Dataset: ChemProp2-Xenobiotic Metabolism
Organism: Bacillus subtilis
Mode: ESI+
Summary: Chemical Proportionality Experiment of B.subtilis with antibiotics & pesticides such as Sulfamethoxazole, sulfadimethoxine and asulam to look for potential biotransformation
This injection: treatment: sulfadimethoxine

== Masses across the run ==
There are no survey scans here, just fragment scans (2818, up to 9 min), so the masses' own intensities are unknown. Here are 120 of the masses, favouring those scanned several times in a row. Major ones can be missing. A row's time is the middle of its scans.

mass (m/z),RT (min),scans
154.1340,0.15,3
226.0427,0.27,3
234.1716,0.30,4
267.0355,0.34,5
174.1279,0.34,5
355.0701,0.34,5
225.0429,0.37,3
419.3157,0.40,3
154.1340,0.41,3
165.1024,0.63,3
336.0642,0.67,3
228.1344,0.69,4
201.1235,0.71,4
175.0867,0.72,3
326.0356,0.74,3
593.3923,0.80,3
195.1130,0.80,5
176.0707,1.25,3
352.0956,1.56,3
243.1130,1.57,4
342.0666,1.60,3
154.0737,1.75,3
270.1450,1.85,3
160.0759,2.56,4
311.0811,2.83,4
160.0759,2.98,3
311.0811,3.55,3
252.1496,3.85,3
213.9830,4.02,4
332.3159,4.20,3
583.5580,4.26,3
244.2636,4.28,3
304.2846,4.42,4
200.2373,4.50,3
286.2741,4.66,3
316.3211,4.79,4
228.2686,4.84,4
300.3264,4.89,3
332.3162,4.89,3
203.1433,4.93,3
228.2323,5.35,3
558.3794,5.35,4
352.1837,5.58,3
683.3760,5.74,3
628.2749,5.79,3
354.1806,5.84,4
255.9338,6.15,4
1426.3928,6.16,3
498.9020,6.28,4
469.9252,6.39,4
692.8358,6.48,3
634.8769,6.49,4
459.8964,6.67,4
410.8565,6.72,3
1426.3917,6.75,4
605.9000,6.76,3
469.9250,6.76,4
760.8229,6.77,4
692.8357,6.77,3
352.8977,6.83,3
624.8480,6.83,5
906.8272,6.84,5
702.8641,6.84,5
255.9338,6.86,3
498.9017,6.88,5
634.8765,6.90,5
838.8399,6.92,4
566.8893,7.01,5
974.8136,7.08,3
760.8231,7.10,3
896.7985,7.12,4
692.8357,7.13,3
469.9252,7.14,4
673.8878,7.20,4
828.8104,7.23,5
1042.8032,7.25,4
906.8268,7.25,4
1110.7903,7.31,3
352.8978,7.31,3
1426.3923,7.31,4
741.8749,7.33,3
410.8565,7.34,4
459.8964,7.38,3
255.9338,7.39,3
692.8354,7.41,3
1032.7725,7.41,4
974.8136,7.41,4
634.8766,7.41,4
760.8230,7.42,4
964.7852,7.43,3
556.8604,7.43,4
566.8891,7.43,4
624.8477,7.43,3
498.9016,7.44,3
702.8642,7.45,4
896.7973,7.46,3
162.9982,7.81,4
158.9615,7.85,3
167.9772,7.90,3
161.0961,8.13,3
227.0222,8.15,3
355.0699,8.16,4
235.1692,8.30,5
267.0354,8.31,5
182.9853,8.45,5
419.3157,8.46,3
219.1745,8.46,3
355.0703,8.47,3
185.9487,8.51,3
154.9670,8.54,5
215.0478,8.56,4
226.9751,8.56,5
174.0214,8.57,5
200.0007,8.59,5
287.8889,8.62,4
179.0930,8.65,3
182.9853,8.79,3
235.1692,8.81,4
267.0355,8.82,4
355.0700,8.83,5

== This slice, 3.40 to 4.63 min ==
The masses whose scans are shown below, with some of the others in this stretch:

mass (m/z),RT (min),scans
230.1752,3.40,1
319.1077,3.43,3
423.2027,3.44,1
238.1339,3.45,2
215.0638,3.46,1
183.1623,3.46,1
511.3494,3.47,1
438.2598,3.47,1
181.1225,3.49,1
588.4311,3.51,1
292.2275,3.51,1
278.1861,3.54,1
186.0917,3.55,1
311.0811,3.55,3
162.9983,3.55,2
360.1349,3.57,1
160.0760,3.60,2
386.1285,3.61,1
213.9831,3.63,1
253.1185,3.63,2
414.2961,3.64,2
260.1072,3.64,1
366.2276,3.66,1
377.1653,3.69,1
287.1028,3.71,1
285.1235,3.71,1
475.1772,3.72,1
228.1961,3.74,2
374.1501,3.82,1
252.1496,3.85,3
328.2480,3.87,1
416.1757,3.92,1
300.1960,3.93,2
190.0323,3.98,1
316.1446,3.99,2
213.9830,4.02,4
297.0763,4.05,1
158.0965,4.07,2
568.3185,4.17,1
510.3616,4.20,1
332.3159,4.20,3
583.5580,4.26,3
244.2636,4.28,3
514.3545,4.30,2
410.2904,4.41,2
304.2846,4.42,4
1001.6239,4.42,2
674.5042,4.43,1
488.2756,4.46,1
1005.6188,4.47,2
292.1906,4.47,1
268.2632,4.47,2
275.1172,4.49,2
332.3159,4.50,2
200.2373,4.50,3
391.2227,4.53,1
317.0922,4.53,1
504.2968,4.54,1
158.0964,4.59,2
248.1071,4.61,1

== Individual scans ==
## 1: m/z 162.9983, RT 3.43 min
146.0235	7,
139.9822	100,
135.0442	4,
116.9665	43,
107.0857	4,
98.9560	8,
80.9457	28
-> Likely inorganic or metal-containing ion. A better scan would help confirm this.

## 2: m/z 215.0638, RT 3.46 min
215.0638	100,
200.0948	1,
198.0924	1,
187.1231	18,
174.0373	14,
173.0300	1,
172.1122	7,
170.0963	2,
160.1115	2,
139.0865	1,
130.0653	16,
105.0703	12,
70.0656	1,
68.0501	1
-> Composition C12H11N2S+; not identified further.
Peaks:
  68.0501: C4H6N+
  105.0703: C8H9+
  130.0653: C9H8N+ (loss of C3H3NS)
  174.0373: C10H8NS+ (loss of C2H3N)
  215.0638: C12H11N2S+ (precursor)

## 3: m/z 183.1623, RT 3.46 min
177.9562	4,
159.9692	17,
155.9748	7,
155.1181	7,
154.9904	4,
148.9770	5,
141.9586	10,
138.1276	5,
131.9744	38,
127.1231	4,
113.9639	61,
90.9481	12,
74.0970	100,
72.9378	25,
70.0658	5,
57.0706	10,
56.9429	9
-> Small ions: 138.1276 C9H16N+, 74.0970 C4H12N+.

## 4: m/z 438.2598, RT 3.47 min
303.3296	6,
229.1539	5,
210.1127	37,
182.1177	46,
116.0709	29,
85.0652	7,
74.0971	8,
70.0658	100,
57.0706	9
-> Ion C22H36N3O6+, likely [M+H]+ of C22H35N3O6; structure open.
Peaks:
  57.0706: C4H9+
  70.0658: C4H8N+
  74.0971: C4H12N+
  85.0652: C5H9O+
  116.0709: C5H10NO2+
  182.1177: C10H16NO2+
  210.1127: C11H16NO3+

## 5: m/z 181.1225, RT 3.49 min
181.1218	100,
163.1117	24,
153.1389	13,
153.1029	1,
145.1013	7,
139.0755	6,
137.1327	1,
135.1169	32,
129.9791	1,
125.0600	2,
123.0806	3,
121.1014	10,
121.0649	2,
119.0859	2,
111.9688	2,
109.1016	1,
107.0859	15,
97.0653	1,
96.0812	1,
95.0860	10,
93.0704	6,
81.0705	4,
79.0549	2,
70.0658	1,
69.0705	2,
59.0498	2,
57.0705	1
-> [M+H]+ of C11H16O2, probably Dihydroactinidiolide, CC1(C)CCCC2(C)OC(=O)C=C12.
Peaks:
  59.0498: C3H7O+
  69.0705: C5H9+
  79.0549: C6H7+
  81.0705: C6H9+
  93.0704: C7H9+ (loss of C4H8O2)
  95.0860: C7H11+ (loss of C4H6O2)
  107.0859: C8H11+ (loss of C3H6O2)
  119.0859: C9H11+ (loss of C2H6O2)
  121.0649: C8H9O+ (loss of C3H8O)
  121.1014: C9H13+ (loss of C2H4O2)
  123.0806: C8H11O+ (loss of C3H6O)
  125.0600: C7H9O2+ (loss of C4H8)
  135.1169: C10H15+ (loss of CH2O2)
  139.0755: C8H11O2+ (loss of C3H6)
  145.1013: C11H13+ (loss of 2 H2O)
  163.1117: C11H15O+ (loss of H2O)
  181.1218: C11H17O2+ (precursor)
Structure candidates for C11H16O2 [M+H]+, most likely first:
  Dihydroactinidiolide, CC1(C)CCCC2(C)OC(=O)C=C12, p=0.82
  none of these, p=0.18

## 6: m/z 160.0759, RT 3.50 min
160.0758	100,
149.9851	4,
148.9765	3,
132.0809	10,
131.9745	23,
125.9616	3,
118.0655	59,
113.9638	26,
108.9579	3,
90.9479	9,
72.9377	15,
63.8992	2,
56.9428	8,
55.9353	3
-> Ion C10H10NO+, likely [M+H]+ of C10H9NO; structure open.

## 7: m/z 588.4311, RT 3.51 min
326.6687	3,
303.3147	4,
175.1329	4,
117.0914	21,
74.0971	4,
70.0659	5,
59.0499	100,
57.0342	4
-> Best ion formula, uncertain: C28H62NO11+.
Peaks:
  57.0342: C3H5O+
  59.0499: C3H7O+
  117.0914: C6H13O2+
  175.1329: C9H19O3+
Structure candidates for C28H58O11 [M+NH4]+, most likely first:
  COCC(O)COC(C)COC(C)COC(C)COC(C)COC(C)COC(C)COC(C)COC(C)CO, p=0.10
  CC(O)COC(C)COC(C)COC(C)COC(C)COC(C)COC(C)COC(C)COC(C)COCO (in silico), p=0.05
  none of these, p=0.85

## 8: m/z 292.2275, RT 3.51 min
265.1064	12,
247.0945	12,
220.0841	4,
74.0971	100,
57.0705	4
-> Best ion formula, uncertain: C18H30NO2+.
Peaks:
  74.0971: C4H12N+

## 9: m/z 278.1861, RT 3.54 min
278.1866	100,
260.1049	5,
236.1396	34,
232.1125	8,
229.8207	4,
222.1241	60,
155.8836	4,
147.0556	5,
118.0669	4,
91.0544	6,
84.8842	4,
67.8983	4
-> Best ion formula, uncertain: C15H24N3O2+.
Peaks:
  91.0544: C7H7+
  147.0556: C8H7N2O+
  222.1241: C11H16N3O2+ (loss of C4H8)
  236.1396: C12H18N3O2+ (loss of C3H6)
  278.1866: C15H24N3O2+ (precursor)

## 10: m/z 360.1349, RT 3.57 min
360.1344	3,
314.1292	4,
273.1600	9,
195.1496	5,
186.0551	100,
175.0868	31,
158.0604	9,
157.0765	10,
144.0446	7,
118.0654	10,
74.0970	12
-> Ion C21H18N3O3+, likely [M+H]+ of C21H17N3O3; structure open.
Peaks:
  118.0654: C8H8N+
  144.0446: C9H6NO+
  157.0765: C10H9N2+
  158.0604: C10H8NO+
  175.0868: C10H11N2O+
  186.0551: C11H8NO2+
  360.1344: C21H18N3O3+ (precursor)

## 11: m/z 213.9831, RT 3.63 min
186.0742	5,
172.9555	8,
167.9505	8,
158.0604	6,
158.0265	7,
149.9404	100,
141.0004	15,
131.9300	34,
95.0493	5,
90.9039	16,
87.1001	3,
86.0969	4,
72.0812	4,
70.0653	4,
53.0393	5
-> Likely inorganic or metal-containing ion. A better scan would help confirm this.

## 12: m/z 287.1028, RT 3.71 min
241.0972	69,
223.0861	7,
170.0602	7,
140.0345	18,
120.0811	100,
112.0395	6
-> Tentatively O=C(NC(Cc1ccccc1)C(=O)O)c1ncccc1O (C15H14N2O4, [M+H]+).
Peaks:
  112.0395: C5H6NO2+
  120.0811: C8H10N+
  140.0345: C6H6NO3+
  170.0602: C11H8NO+
  223.0861: C14H11N2O+ (loss of CH2O2 + H2O)
  241.0972: C14H13N2O2+ (loss of CH2O2)
Structure candidates for C15H14N2O4 [M+H]+, most likely first:
  O=C(NC(Cc1ccccc1)C(=O)O)c1ncccc1O, p=0.69
  none of these, p=0.31

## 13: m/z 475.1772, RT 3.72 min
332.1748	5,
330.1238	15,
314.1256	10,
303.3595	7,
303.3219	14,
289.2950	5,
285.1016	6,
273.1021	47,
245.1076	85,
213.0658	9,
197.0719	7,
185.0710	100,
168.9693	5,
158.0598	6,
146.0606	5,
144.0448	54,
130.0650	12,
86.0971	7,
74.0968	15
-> Small ions: 130.0650 C9H8N+, 74.0968 C4H12N+.

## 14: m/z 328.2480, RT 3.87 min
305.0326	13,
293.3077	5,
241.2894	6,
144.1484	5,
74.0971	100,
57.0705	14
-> Best ion formula, uncertain: C18H34NO4+.
Peaks:
  57.0705: C4H9+
  74.0971: C4H12N+

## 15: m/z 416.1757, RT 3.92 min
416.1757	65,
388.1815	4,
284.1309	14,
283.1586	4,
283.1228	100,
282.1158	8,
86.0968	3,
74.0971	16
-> Not annotated.

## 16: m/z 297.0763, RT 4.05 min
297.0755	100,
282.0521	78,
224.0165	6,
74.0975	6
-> Best ion formula, uncertain: C17H13O5+. A better scan would help confirm this.
Peaks:
  282.0521: C16H10O5+•
  297.0755: C17H13O5+ (precursor)

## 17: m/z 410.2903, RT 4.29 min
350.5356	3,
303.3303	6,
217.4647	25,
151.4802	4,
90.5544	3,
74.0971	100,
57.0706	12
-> Best ion formula, uncertain: C23H40NO5+.
Peaks:
  57.0706: C4H9+
  74.0971: C4H12N+

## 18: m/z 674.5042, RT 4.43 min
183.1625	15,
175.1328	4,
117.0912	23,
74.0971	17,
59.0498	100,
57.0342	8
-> [M+NH4]+ of C33H68O12, probably PPG (11), CC(O)COC(C)COC(C)COC(C)COC(C)COC(C)COC(C)COC(C)COC(C)COC(C)COC(C)CO.
Peaks:
  57.0342: C3H5O+
  59.0498: C3H7O+
  117.0912: C6H13O2+
Structure candidates for C33H68O12 [M+NH4]+, most likely first:
  PPG (11), CC(O)COC(C)COC(C)COC(C)COC(C)COC(C)COC(C)COC(C)COC(C)COC(C)COC(C)CO, p=0.88
  none of these, p=0.12

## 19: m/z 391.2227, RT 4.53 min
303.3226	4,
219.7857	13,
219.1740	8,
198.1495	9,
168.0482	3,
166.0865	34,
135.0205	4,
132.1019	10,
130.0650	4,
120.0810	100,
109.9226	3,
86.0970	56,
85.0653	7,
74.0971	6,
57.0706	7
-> Ion C21H31N2O5+, likely [M+H]+ of C21H30N2O5; structure open.
Peaks:
  57.0706: C4H9+
  74.0971: C4H12N+
  85.0653: C5H9O+
  86.0970: C5H12N+
  120.0810: C8H10N+
  132.1019: C6H14NO2+
  166.0865: C9H12NO2+
  198.1495: C11H20NO2+
  219.1740: C15H23O+
Structure candidates for C21H30N2O5 [M+H]+, most likely first:
  CC(C)CC(=O)C(=O)NC(CC(C)C)C(=O)NC(Cc1ccccc1)C(=O)O (in silico), p=0.09
  CCC(C)C(=O)C(=O)NC(CC(C)C)C(=O)NC(Cc1ccccc1)C(=O)O (in silico), p=0.03
  none of these, p=0.88

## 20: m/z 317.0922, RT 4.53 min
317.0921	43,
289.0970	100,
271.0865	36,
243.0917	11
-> Ion C19H13N2O3+, likely [M+H]+ of C19H12N2O3; structure open.
Peaks:
  243.0917: C17H11N2+ (loss of C2H2O3)
  271.0865: C18H11N2O+ (loss of CH2O2)
  289.0970: C18H13N2O2+ (loss of CO)
  317.0921: C19H13N2O3+ (precursor)
Structure candidates for C19H12N2O3 [M+H]+, most likely first:
  1-benzoyl-9H-pyrido[3,4-b]indole-3-carboxylic acid, O=C(O)c1cc2c([nH]c3ccccc32)c(C(=O)c2ccccc2)n1, p=0.44
  O=Cc1c2[nH]c3ccc(O)cc3c2cc2[nH]c3ccc(O)cc3c12, p=0.07
  O=Cc1c2[nH]c3ccc(O)cc3c2cc2[nH]c3c(O)cccc3c12, p=0.07
  O=Cc1c2[nH]c3c(O)cccc3c2cc2[nH]c3ccc(O)cc3c12, p=0.05
  none of these, p=0.37

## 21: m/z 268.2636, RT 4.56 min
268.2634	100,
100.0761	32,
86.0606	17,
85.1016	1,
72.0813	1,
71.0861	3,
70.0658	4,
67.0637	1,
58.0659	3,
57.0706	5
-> Composition C17H34NO+; not identified further.
Peaks:
  57.0706: C4H9+
  58.0659: C3H8N+
  70.0658: C4H8N+
  71.0861: C5H11+
  86.0606: C4H8NO+
  100.0761: C5H10NO+
  268.2634: C17H34NO+ (precursor)

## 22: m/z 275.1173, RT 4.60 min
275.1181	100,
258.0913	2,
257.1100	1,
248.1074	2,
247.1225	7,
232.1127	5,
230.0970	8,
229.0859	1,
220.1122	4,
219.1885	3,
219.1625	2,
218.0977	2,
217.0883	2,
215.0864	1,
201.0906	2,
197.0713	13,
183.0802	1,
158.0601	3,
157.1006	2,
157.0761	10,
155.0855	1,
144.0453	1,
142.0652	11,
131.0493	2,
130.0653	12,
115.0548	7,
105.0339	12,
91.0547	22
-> Ion C18H15N2O+, likely [M+H]+ of C18H14N2O; structure open.
Peaks:
  91.0547: C7H7+
  105.0339: C7H5O+
  115.0548: C9H7+
  130.0653: C9H8N+
  131.0493: C9H7O+
  142.0652: C10H8N+
  144.0453: C9H6NO+
  155.0855: C12H11+
  157.0761: C10H9N2+
  158.0601: C10H8NO+
  183.0802: C13H11O+ (loss of C5H4N2)
  197.0713: C12H9N2O+ (loss of C6H6)
  215.0864: C17H11+ (loss of CH4N2O)
  218.0977: C16H12N+ (loss of C2H3NO)
  220.1122: C16H14N+ (loss of C2HNO)
  230.0970: C17H12N+ (loss of CH3NO)
  232.1127: C17H14N+ (loss of HNCO)
  247.1225: C17H15N2+ (loss of CO)
  248.1074: C17H14NO+ (loss of HCN)
  258.0913: C18H12NO+ (loss of NH3)
  275.1181: C18H15N2O+ (precursor)

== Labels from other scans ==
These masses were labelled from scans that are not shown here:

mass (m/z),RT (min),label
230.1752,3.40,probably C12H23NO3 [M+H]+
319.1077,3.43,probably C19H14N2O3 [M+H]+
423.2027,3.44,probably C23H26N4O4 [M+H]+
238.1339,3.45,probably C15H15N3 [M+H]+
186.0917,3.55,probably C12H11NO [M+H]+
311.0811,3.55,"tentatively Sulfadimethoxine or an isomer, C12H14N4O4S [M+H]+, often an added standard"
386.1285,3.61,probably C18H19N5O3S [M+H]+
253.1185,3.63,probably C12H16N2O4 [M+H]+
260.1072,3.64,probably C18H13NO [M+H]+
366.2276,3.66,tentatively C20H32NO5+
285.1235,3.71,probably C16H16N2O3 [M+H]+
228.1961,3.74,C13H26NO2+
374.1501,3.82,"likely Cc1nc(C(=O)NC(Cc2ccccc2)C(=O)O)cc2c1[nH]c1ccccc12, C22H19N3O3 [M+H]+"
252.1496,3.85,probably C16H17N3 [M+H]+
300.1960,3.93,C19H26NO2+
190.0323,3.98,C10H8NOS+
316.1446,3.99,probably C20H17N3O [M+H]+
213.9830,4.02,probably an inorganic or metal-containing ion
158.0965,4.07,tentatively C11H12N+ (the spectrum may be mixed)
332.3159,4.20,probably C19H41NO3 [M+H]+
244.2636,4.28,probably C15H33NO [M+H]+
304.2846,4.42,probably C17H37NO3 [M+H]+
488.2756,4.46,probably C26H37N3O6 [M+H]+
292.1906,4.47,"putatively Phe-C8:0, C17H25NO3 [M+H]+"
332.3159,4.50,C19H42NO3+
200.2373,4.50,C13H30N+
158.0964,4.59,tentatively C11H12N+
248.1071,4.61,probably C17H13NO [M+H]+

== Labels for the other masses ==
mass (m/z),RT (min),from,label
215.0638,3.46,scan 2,C12H11N2S+
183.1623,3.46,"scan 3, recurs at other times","not assigned (perhaps background, or a peak's tail)"
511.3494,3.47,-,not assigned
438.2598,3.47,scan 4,probably C22H35N3O6 [M+H]+
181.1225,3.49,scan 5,"likely Dihydroactinidiolide, C11H16O2 [M+H]+"
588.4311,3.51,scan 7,tentatively C28H62NO11+
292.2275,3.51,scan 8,tentatively C18H30NO2+
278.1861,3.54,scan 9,tentatively C15H24N3O2+
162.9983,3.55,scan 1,probably an inorganic or metal-containing ion
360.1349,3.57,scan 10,probably C21H17N3O3 [M+H]+
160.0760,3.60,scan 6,probably C10H9NO [M+H]+
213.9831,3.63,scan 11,probably an inorganic or metal-containing ion
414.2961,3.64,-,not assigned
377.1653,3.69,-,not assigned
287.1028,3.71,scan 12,"tentatively O=C(NC(Cc1ccccc1)C(=O)O)c1ncccc1O, C15H14N2O4 [M+H]+"
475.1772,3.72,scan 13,not assigned
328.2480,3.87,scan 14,tentatively C18H34NO4+
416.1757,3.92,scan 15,not assigned
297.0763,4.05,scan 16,tentatively C17H13O5+
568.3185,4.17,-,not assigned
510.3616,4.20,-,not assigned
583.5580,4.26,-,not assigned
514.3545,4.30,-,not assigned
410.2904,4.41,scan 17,tentatively C23H40NO5+
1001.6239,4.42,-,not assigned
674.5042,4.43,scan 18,"likely PPG (11), C33H68O12 [M+NH4]+, usually a lab contaminant"
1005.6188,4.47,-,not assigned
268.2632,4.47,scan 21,C17H34NO+
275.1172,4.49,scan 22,probably C18H14N2O [M+H]+
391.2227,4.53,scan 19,probably C21H30N2O5 [M+H]+
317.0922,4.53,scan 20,probably C19H12N2O3 [M+H]+
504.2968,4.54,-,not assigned